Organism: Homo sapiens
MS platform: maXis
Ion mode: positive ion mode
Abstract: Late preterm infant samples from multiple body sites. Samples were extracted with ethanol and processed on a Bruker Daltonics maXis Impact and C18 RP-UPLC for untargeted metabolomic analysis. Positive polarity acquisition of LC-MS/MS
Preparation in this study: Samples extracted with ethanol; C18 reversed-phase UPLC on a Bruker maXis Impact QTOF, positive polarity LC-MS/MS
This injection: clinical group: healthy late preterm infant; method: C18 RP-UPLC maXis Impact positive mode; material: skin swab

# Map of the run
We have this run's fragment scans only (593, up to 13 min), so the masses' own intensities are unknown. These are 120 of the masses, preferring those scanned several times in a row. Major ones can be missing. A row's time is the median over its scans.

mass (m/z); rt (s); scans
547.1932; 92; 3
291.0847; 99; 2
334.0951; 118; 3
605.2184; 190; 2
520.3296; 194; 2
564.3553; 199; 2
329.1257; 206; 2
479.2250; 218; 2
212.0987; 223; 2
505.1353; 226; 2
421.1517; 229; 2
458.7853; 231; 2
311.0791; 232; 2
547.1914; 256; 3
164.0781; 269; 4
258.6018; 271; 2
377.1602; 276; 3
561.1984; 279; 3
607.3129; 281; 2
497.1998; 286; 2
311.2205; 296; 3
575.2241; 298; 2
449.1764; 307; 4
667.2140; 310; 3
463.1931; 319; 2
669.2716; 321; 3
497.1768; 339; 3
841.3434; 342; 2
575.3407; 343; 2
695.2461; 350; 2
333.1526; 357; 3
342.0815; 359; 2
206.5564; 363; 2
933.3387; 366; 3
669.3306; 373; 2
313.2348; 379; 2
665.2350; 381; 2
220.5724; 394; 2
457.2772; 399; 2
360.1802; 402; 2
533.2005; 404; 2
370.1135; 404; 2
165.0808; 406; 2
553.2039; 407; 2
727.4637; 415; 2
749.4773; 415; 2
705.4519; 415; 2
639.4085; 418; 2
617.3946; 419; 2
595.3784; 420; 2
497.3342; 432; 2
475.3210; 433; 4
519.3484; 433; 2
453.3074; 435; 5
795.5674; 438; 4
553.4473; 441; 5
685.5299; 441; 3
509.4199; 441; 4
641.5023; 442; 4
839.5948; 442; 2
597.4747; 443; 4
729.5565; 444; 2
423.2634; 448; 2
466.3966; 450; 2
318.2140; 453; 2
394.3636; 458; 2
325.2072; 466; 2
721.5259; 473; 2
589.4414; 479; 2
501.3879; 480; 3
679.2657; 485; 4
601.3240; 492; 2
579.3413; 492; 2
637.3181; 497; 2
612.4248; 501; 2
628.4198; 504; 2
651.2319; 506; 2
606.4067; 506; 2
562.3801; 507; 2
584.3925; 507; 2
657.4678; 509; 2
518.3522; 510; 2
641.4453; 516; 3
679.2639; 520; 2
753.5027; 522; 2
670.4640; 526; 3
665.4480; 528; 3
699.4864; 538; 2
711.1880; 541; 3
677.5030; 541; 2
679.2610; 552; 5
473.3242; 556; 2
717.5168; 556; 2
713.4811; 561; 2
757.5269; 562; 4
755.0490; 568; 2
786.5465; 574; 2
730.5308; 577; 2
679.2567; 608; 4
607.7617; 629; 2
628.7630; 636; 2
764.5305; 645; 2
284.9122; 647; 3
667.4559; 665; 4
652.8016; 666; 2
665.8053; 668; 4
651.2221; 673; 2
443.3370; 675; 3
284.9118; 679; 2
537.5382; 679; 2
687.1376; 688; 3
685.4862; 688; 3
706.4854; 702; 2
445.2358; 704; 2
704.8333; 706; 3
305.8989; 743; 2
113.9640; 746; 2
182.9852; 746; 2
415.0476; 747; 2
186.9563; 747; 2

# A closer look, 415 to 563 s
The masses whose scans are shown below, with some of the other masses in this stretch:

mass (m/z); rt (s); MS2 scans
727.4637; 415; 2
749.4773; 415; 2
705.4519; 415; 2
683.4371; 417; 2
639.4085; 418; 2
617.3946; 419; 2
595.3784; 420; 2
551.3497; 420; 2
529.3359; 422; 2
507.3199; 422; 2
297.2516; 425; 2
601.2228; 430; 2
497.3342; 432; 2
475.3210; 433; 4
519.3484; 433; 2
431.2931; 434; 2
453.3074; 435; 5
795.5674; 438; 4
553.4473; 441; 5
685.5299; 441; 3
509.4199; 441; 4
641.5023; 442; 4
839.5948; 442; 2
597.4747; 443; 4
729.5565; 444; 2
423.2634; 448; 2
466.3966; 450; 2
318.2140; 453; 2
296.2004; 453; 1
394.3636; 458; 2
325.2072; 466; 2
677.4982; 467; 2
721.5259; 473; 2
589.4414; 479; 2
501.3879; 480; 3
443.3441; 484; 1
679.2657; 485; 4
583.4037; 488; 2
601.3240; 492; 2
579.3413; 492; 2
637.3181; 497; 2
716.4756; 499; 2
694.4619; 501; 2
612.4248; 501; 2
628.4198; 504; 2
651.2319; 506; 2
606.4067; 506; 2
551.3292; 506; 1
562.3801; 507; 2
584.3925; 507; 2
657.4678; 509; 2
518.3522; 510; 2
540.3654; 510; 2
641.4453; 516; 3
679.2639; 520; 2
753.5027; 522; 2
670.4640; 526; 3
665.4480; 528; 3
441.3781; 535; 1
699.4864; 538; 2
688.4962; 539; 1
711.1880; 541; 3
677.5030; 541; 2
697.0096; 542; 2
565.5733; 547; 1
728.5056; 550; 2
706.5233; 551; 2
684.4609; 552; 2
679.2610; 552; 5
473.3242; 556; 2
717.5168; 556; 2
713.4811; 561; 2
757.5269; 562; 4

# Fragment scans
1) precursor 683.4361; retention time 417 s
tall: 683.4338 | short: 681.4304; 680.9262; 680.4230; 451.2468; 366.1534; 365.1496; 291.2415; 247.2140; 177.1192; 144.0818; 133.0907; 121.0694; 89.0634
Ion formula probably C35H64NaO11+. This scan alone may not settle the call.

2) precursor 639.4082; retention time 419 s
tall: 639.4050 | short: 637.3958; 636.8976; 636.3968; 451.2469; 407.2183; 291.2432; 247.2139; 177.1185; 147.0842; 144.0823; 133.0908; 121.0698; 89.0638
Ion formula probably C33H60NaO10+. This scan alone may not settle the call.

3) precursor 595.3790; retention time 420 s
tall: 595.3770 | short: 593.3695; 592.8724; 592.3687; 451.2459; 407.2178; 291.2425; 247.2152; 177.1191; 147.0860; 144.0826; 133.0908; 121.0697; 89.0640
Ion formula probably C31H56NaO9+. This scan alone may not settle the call.

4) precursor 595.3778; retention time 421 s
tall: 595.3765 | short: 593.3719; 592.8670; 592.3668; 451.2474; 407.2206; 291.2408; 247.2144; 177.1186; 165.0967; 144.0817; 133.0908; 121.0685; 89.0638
Ion formula probably C31H56NaO9+. This scan alone may not settle the call.

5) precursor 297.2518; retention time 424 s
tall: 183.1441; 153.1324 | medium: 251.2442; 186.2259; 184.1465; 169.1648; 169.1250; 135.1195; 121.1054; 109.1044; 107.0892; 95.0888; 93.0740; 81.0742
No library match. Formula: undetermined. Neutral losses: CH2O2 to 251.2442.

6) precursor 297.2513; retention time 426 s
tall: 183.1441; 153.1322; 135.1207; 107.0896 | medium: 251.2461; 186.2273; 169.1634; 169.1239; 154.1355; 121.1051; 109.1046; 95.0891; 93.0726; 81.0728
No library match. Formula: undetermined. Neutral losses: CH2O2 to 251.2461.

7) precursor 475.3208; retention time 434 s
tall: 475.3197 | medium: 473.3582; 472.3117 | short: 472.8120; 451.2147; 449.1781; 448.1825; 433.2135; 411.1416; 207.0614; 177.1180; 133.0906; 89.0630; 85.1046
Ion formula probably C27H43N2O5+. This spectrum alone may not be enough to confirm it.

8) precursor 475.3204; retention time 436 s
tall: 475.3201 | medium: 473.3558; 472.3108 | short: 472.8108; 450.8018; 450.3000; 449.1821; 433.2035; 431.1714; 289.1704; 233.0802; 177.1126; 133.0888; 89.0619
Ion formula probably C27H43N2O5+. This spectrum alone may not be enough to confirm it.

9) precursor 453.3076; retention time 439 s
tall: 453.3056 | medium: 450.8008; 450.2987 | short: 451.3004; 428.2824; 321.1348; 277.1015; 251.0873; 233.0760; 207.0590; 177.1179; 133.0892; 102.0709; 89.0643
Ion formula probably C22H45O9+. This spectrum alone may not be enough to confirm it.

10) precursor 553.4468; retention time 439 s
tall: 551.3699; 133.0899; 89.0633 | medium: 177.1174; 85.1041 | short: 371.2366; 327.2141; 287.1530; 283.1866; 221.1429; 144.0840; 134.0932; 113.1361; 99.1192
Ion formula probably C28H61N2O8+. This ion alone may not settle the call. Much of the strong signal is not assigned to this ion.

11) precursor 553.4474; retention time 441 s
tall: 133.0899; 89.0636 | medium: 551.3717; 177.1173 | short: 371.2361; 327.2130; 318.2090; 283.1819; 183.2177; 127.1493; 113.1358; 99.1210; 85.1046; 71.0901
Ion formula probably C28H61N2O8+. This ion alone may not settle the call.

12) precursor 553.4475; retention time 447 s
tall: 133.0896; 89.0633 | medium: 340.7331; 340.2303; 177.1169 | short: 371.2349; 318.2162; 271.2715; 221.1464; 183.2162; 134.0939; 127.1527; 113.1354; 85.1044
Ion formula probably C28H61N2O8+. This ion alone may not settle the call. Confidence 0.67.
Annotated peaks:
  340.2303 = C15H34NO7+

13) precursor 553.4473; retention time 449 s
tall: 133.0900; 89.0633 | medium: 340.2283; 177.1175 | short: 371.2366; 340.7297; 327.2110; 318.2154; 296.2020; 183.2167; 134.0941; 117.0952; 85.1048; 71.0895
Ion formula probably C28H61N2O8+. This ion alone may not settle the call. Much of the strong signal is not assigned to this ion.

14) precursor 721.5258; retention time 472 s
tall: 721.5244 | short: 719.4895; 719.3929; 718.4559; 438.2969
Ion formula probably C40H74NaO9+. This ion alone may not settle the call.

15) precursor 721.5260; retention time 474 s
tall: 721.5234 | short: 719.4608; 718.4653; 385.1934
Composition C40H74NaO9+; not identified further. This ion alone may not settle the call.

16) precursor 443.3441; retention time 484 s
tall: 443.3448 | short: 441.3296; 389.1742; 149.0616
Ion formula probably C29H45O3+. What was isolated is the M+2 isotope of that ion.

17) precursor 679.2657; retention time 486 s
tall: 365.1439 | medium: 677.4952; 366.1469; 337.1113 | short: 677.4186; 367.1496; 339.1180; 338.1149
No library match. Ranked ion formulas (unconfirmed): C33H43O15+, score 0.09.

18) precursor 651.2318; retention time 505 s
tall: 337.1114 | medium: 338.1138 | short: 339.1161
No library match. Ranked ion formulas (unconfirmed): C31H39O15+, score 0.14.

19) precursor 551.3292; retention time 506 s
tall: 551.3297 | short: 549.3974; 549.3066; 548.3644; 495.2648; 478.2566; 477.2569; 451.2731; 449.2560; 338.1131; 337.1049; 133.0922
Ion C33H44FN2O4+, likely [M+H]+ of C33H43FN2O4; structure open. This scan alone may not settle the call. Confidence 0.71.
Annotated peaks:
  477.2569 = C29H34FN2O3+ (C4H10O lost)
  495.2648 = C29H36FN2O4+ (C4H8 lost)
  551.3297 = precursor
Possible structures for C33H43FN2O4 [M+H]+ (probability):
  Cc1nc2c(cc(C3CCC(C)(C)CC3)n2C)c(-c2cc(F)c3c(c2C)CCCO3)c1C(OC(C)(C)C)C(=O)O: 0.27
  something else: 0.73

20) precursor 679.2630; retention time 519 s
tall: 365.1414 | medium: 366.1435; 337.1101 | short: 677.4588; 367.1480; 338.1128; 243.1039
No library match. Ranked ion formulas (unconfirmed): C33H43O15+, score 0.22.

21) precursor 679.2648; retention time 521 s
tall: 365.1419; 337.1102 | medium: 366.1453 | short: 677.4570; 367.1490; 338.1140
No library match. Ranked ion formulas (unconfirmed): C33H43O15+, score 0.16.

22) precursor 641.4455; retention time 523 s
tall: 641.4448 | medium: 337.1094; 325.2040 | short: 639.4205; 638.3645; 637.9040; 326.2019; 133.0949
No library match. Ranked ion formulas (unconfirmed): C39H61O7+, score 0.13.

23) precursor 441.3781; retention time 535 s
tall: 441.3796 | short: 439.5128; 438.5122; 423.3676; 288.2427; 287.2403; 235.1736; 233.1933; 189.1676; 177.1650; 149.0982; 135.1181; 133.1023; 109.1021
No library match. Formula: undetermined. Neutral losses: H2O to 423.3676. Low-mass fragments fit 135.1181 C10H15+, 109.1021 C8H13+.

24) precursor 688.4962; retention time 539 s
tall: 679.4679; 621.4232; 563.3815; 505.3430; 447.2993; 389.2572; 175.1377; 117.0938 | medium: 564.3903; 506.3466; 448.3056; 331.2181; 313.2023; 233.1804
Ion formula probably C37H70NO10+. This ion alone may not settle the call. Confidence 0.58.
Annotated peaks:
  313.2023 = C17H29O5+
  389.2572 = C20H37O7+
  447.2993 = C23H43O8+
  505.3430 = C26H49O9+
  563.3815 = C29H55O10+

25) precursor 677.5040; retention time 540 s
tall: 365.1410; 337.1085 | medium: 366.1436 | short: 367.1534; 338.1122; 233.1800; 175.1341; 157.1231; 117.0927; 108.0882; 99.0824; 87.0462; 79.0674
Ion formula probably C37H70N2NaO7+. This scan alone may not settle the call.

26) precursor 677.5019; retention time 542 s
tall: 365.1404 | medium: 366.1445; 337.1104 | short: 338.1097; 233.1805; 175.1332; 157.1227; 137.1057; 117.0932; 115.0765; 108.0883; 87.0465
Ion formula probably C37H70N2NaO7+. This scan alone may not settle the call.

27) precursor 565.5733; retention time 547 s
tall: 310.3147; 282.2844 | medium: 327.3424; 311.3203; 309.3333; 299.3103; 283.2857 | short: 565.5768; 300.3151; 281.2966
Ion formula probably C36H73N2O2+. This scan alone may not settle the call. Much of the strong signal is not assigned to this ion.

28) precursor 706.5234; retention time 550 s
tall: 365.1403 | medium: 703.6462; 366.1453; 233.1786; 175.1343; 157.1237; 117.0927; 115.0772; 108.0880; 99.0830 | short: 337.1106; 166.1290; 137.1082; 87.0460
Ion formula probably C41H73NO6P+. This ion alone may not settle the call.

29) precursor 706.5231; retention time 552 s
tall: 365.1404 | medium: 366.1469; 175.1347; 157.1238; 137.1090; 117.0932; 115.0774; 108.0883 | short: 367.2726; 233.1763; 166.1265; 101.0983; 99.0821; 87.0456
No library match. Formula: undetermined. Low-mass fragments fit 137.1090 C8H13N2+, 115.0774 C6H11O2+, 87.0456 C4H7O2+.

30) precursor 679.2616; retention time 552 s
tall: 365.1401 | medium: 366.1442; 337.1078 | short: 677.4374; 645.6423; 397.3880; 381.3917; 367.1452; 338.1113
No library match. Ranked ion formulas (unconfirmed): C33H43O15+, score 0.47.

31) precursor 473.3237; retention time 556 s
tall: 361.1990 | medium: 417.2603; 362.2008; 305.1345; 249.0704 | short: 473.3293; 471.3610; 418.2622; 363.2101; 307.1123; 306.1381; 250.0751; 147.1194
Composition C29H46O3P+; not identified further. This scan alone may not settle the call. Much of the strong signal is not assigned to this ion.

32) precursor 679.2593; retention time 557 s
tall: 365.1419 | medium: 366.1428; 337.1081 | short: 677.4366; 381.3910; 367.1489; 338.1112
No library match. Ranked ion formulas (unconfirmed): C33H43O15+, score 0.28.

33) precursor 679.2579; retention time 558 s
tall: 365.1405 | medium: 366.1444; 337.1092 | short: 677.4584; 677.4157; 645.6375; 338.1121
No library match. Ranked ion formulas (unconfirmed): C33H43O15+, score 0.24; C40H39O10+, score 0.14.

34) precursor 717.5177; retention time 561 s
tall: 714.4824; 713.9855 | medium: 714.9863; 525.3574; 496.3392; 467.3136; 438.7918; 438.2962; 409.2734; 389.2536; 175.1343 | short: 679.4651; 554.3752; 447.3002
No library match. Formula: undetermined.

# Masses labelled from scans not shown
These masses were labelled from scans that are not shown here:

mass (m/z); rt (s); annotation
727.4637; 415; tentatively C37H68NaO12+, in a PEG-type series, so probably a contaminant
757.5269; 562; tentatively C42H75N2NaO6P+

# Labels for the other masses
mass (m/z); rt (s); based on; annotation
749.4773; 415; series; likely an ethoxylated polymer, in a series 44.026 Da apart in neutral mass
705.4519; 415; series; likely an ethoxylated polymer, in a series 44.026 Da apart in neutral mass
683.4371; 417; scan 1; tentatively C35H64NaO11+, in a PEG-type series, so probably a contaminant
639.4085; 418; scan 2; tentatively C33H60NaO10+, in a PEG-type series, so probably a contaminant
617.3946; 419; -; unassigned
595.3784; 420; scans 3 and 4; tentatively C31H56NaO9+, in a PEG-type series, so probably a contaminant
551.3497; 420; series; likely an ethoxylated polymer, in a series 44.026 Da apart in neutral mass
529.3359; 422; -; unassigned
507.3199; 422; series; likely an ethoxylated polymer, in a series 44.026 Da apart in neutral mass
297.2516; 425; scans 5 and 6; unassigned
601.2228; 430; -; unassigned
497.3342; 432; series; likely an ethoxylated polymer, in a series 44.026 Da apart in neutral mass
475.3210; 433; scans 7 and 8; tentatively C27H43N2O5+
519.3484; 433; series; likely an ethoxylated polymer, in a series 44.026 Da apart in neutral mass
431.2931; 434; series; likely an ethoxylated polymer, in a series 44.026 Da apart in neutral mass
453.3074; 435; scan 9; tentatively C22H45O9+, in a PEG-type series, so probably a contaminant
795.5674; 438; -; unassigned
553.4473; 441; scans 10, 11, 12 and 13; tentatively C28H61N2O8+ (the spectrum may be mixed)
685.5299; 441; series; likely an ethoxylated polymer, in a series 44.026 Da apart in neutral mass
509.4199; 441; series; likely an ethoxylated polymer, in a series 44.026 Da apart in neutral mass
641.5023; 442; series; likely an ethoxylated polymer, in a series 44.026 Da apart in neutral mass
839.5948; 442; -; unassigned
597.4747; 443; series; likely an ethoxylated polymer, in a series 44.026 Da apart in neutral mass
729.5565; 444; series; likely an ethoxylated polymer, in a series 44.026 Da apart in neutral mass
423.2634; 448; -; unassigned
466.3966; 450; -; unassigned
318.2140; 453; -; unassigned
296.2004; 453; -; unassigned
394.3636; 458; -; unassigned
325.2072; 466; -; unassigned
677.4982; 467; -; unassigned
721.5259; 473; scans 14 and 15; tentatively C40H74NaO9+
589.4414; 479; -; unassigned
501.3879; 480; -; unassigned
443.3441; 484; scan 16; perhaps an isotope peak of C29H45O3+
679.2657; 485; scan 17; unassigned
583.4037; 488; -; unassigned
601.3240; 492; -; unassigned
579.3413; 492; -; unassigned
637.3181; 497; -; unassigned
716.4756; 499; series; likely an ethoxylated polymer, in a series 44.026 Da apart in neutral mass
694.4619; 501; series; likely an ethoxylated polymer, in a series 44.026 Da apart in neutral mass
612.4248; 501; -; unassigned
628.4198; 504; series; likely an ethoxylated polymer, in a series 44.026 Da apart in neutral mass
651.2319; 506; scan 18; unassigned
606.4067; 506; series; likely an ethoxylated polymer, in a series 44.026 Da apart in neutral mass
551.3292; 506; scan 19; probably C33H43FN2O4 [M+H]+
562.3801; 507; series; likely an ethoxylated polymer, in a series 44.026 Da apart in neutral mass
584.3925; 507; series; likely an ethoxylated polymer, in a series 44.026 Da apart in neutral mass
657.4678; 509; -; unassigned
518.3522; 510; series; likely an ethoxylated polymer, in a series 44.026 Da apart in neutral mass
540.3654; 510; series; likely an ethoxylated polymer, in a series 44.026 Da apart in neutral mass
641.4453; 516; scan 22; unassigned
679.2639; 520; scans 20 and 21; unassigned
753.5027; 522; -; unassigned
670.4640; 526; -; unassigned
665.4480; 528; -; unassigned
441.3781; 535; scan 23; unassigned
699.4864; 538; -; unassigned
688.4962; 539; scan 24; tentatively C37H70NO10+
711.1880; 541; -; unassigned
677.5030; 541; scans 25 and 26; tentatively C37H70N2NaO7+
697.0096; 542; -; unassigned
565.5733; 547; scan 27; tentatively C36H73N2O2+ (the spectrum may be mixed)
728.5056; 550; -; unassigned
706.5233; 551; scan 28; tentatively C41H73NO6P+
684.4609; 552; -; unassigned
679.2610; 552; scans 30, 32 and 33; unassigned
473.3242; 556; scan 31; probably C29H46O3P+ (the spectrum may be mixed)
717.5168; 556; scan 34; unassigned
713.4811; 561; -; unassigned